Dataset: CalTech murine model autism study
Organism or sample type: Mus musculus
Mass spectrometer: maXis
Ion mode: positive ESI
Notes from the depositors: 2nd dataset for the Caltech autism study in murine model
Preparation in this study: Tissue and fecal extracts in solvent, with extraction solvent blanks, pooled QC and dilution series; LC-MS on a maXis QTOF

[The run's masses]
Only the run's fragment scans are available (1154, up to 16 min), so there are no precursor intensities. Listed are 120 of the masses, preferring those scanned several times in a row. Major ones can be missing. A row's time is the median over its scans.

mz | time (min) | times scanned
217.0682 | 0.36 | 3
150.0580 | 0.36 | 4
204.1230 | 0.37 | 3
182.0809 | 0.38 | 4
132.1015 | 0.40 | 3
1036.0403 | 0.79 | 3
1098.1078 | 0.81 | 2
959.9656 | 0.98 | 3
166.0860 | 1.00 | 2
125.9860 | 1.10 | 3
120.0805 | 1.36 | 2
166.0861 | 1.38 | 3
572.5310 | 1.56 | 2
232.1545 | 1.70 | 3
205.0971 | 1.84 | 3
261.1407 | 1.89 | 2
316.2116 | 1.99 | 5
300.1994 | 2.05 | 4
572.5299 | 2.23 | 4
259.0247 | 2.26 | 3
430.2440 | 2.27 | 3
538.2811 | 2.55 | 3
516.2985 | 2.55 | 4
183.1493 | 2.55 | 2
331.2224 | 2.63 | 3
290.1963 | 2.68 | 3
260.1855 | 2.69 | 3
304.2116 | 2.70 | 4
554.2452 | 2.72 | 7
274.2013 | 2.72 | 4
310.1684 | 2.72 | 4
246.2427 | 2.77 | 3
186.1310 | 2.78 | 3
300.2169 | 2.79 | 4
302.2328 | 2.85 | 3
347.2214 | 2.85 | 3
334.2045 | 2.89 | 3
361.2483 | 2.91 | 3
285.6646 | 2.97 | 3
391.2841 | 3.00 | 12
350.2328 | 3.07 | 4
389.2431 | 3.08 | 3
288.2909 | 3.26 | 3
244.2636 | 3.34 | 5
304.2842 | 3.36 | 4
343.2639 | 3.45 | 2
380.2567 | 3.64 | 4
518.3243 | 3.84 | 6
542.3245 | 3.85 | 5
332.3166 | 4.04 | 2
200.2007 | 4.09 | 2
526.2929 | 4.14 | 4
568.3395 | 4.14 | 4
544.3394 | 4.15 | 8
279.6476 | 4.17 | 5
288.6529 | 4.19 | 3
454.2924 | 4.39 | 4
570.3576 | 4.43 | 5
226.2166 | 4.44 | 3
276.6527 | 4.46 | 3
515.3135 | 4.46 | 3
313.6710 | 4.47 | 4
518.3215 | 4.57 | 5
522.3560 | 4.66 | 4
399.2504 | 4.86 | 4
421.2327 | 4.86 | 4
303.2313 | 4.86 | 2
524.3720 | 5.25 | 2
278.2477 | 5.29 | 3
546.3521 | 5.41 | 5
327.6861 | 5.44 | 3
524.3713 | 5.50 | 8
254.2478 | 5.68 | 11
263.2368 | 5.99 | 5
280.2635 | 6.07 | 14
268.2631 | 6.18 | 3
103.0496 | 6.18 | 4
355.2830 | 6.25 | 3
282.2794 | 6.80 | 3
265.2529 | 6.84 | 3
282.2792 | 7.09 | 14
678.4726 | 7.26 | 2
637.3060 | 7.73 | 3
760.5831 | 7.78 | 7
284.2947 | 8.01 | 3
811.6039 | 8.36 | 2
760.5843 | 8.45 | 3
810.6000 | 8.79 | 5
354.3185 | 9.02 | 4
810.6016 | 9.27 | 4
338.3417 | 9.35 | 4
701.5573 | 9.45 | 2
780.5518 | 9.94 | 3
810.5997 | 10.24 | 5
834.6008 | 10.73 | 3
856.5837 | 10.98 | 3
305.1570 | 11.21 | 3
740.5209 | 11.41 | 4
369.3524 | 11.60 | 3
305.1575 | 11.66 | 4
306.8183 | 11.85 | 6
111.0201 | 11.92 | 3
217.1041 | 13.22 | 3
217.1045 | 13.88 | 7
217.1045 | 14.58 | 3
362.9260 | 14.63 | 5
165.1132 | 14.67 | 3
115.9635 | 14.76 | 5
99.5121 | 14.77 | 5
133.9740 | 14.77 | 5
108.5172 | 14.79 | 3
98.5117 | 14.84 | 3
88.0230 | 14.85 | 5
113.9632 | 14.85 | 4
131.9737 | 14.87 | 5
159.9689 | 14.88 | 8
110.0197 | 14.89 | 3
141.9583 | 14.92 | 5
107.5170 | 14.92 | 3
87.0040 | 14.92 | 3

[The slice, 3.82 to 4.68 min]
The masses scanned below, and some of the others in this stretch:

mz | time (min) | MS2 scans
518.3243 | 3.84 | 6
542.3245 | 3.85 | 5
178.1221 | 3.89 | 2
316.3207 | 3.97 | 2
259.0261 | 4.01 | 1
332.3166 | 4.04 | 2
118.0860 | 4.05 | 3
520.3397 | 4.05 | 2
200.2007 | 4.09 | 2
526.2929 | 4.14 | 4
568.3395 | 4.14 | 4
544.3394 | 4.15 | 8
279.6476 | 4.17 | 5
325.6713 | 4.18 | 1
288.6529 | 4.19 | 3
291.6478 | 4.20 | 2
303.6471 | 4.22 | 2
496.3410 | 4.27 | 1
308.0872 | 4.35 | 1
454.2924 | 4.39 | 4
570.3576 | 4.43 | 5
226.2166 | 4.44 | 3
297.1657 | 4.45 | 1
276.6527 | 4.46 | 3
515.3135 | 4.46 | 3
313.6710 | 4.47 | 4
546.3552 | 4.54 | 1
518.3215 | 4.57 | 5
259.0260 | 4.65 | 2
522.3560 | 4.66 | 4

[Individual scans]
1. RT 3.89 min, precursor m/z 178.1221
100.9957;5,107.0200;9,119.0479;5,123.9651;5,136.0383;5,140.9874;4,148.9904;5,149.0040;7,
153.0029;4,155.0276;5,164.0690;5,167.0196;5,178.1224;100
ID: Ion formula C11H16NO+; adduct and structure open. A better scan would help confirm this.

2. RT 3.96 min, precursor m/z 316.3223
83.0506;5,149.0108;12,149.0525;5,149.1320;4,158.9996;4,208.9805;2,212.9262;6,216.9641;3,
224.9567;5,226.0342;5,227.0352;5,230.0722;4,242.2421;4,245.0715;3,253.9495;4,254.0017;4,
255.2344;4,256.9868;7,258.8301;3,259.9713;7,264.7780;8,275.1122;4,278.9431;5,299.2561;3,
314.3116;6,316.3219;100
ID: Best ion formula, uncertain: C19H42NO2+. A better scan would help confirm this.

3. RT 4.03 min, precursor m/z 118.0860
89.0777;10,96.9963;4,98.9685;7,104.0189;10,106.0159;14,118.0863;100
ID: Ion formula C5H12NO2+; adduct and structure open.

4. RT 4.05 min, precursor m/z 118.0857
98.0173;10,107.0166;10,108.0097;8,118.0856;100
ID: Best ion formula, uncertain: C5H12NO2+.

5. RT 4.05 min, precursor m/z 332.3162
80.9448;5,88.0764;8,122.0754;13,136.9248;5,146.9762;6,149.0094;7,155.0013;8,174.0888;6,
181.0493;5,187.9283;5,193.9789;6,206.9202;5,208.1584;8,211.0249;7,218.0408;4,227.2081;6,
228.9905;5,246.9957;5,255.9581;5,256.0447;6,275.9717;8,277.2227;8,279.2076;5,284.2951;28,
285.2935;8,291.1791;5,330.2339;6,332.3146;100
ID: Best ion formula, uncertain: C19H42NO3+. A better scan would help confirm this.

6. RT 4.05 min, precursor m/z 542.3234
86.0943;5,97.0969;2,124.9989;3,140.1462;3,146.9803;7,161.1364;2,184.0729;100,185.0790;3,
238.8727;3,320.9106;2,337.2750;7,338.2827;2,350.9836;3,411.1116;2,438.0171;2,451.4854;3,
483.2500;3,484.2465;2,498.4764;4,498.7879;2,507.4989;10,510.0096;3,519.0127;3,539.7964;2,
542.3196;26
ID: A weak lead: LPC 20:5, C28H48NO7P, [M+H]+. A better scan would help confirm this. (p = 0.54).
Assigned peaks: 184.0729 C5H15NO4P+; 337.2750 C21H37O3+; 542.3196 precursor

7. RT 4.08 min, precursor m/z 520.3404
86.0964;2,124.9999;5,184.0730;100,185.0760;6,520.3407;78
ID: Probably LPC 18:2, C26H50NO7P, as [M+H]+. (p = 0.84).
Assigned peaks: 124.9999 C2H6O4P+; 184.0730 C5H15NO4P+; 520.3407 precursor

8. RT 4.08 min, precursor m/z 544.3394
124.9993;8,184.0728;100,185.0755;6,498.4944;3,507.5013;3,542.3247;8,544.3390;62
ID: C28H51NO7P+; most likely C28H50NO7P as [M+H]+. No structure assigned. (p = 0.94).
Assigned peaks: 124.9993 C2H6O4P+; 184.0728 C5H15NO4P+; 544.3390 precursor

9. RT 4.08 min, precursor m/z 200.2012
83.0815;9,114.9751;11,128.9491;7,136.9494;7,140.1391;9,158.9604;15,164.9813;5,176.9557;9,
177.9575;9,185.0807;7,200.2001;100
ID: Ion formula C12H26NO+; adduct and structure open. A better scan would help confirm this.

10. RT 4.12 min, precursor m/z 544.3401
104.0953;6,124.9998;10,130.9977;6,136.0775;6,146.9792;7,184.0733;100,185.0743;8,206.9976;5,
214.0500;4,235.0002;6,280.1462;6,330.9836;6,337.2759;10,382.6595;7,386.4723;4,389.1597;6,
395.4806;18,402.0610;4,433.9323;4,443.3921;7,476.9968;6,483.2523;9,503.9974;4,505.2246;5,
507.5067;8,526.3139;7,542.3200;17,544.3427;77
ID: C28H51NO7P+; most likely C28H50NO7P as [M+H]+. No structure assigned. (p = 0.82). Likely class: Glycerophospholipids.
Assigned peaks: 124.9998 C2H6O4P+; 184.0733 C5H15NO4P+; 214.0500 C12H8NO3+; 544.3427 precursor

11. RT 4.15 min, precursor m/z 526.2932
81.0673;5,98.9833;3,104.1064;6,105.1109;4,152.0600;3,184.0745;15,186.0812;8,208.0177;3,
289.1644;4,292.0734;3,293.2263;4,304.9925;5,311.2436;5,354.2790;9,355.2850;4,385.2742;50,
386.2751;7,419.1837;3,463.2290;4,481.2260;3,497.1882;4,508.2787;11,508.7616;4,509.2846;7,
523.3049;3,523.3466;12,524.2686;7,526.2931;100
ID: Best ion formula, uncertain: C27H45NO7P+. (p = 0.81). Likely class: Glycerophospholipids.
Assigned peaks: 98.9833 H4O4P+; 104.1064 C5H14NO+; 293.2263 C22H29+; 385.2742 C25H37O3+; 508.2787 C27H43NO6P+ (H2O lost); 526.2931 precursor

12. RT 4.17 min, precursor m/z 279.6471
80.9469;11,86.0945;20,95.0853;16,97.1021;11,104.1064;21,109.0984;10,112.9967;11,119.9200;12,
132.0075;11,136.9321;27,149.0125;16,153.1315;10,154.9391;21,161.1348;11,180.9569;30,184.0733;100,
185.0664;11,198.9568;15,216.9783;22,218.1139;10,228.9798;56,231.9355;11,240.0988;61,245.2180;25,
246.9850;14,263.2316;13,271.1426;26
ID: No confident match or formula.

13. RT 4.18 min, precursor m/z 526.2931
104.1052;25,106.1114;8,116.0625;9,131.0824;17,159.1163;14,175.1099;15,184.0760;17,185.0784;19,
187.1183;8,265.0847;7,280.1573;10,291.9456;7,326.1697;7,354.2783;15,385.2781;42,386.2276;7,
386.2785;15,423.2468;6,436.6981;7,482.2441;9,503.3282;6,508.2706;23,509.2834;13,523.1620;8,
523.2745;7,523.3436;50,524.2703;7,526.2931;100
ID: Best ion formula, uncertain: C27H45NO7P+.

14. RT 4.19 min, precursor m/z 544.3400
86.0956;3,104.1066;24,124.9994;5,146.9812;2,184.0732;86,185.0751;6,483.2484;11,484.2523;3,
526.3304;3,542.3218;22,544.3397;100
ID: A weak lead: LPC 20:4, C28H50NO7P, [M+H]+. (p = 0.51).
Assigned peaks: 104.1066 C5H14NO+; 124.9994 C2H6O4P+; 184.0732 C5H15NO4P+; 544.3397 precursor

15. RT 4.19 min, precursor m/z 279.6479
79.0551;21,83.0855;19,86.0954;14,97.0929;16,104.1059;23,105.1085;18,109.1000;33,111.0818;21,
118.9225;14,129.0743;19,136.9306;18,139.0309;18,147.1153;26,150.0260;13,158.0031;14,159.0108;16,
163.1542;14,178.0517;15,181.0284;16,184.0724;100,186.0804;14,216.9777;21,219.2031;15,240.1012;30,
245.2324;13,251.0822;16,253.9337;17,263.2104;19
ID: Small ions: 79.0551 C6H7+.

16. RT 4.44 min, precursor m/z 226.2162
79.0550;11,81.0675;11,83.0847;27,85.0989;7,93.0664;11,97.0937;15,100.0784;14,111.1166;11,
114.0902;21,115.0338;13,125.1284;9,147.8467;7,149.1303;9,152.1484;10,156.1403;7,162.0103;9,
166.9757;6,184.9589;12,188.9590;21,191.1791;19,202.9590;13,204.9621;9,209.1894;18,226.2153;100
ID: Best ion formula, uncertain: C14H28NO+.

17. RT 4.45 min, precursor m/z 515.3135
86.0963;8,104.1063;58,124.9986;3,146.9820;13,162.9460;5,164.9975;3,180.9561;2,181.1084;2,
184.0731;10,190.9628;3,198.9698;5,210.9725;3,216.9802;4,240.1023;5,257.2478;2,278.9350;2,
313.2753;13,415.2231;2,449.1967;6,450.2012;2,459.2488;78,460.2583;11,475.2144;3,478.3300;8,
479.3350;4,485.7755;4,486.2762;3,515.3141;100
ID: Mass differences fit C4H8 to 459.2488. Small ions: 104.1063 C5H14NO+, 86.0963 C5H12N+. Possible markers: 104.1063 (choline).

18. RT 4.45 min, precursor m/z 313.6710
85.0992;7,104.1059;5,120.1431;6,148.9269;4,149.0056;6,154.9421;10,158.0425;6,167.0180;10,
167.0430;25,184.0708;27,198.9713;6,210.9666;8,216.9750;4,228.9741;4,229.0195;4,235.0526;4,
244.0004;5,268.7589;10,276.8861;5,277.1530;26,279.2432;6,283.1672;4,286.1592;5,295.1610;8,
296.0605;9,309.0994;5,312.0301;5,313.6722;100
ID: Small ions: 104.1059 C5H14NO+. Possible markers: 104.1059 (choline).

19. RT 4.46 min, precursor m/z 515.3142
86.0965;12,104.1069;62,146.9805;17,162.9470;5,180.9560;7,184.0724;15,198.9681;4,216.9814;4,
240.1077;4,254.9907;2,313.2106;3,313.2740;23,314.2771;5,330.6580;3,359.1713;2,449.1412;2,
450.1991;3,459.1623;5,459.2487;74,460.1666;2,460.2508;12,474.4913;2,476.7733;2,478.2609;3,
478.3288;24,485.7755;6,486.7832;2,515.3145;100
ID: Best ion formula, uncertain: C26H47N2O6S+. Another ion of the same compound would help confirm this. (p = 0.76).
Assigned peaks: 86.0965 C5H12N+; 104.1069 C5H14NO+; 180.9560 C2HN2O6S+; 216.9814 C7H5O6S+; 313.2740 C19H37O3+; 459.2487 C22H39N2O6S+ (C4H8 lost); 515.3145 precursor

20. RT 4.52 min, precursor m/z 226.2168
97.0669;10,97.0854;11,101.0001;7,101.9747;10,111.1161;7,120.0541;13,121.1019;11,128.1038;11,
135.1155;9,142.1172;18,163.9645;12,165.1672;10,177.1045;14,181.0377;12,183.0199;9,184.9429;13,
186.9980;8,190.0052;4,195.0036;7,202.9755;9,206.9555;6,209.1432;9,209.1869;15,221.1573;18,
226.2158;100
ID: Best ion formula, uncertain: C14H28NO+.

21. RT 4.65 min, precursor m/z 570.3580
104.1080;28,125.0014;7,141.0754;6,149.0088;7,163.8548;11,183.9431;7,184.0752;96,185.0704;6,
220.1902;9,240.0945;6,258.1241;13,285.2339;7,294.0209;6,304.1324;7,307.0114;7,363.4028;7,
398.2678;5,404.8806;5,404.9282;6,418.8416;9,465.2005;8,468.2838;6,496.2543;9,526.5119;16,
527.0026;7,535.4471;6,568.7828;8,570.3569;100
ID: A weak lead: LPC 22:5, C30H52NO7P, [M+H]+. (p = 0.58).
Assigned peaks: 104.1080 C5H14NO+; 184.0752 C12H10NO+; 220.1902 C11H26NO3+; 258.1241 C12H21NO3P+; 398.2678 C18H41NO6P+; 468.2838 C25H43NO5P+; 570.3569 precursor

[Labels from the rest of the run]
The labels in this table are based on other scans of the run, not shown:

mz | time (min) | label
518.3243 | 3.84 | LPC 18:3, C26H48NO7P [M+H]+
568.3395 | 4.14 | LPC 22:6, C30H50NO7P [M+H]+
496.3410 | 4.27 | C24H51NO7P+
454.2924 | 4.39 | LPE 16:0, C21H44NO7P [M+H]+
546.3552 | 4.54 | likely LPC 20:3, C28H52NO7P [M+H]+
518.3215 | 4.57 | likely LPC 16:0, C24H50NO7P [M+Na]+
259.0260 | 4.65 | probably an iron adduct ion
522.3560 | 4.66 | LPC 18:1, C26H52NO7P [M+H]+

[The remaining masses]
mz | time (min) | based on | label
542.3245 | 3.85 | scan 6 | tentatively LPC 20:5, C28H48NO7P [M+H]+
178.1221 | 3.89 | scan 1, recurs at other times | probably C11H16NO+ (perhaps background, or a peak's tail)
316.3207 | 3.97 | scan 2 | tentatively C19H42NO2+
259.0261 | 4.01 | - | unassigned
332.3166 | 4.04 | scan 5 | tentatively C19H42NO3+
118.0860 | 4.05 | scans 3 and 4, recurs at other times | probably C5H12NO2+ (perhaps background, or a peak's tail)
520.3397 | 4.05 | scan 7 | likely LPC 18:2, C26H50NO7P [M+H]+
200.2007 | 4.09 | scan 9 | probably C12H26NO+
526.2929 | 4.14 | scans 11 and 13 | tentatively C27H45NO7P+
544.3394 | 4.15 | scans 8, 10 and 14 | tentatively LPC 20:4, C28H50NO7P [M+H]+
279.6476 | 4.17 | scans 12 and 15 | unassigned
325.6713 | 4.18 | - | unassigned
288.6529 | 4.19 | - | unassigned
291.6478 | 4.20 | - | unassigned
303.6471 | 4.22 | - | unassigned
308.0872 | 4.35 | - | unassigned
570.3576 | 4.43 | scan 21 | tentatively LPC 22:5, C30H52NO7P [M+H]+
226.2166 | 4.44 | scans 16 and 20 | tentatively C14H28NO+
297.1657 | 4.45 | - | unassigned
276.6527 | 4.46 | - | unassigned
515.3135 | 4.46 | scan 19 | tentatively C26H47N2O6S+
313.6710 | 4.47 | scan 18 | unassigned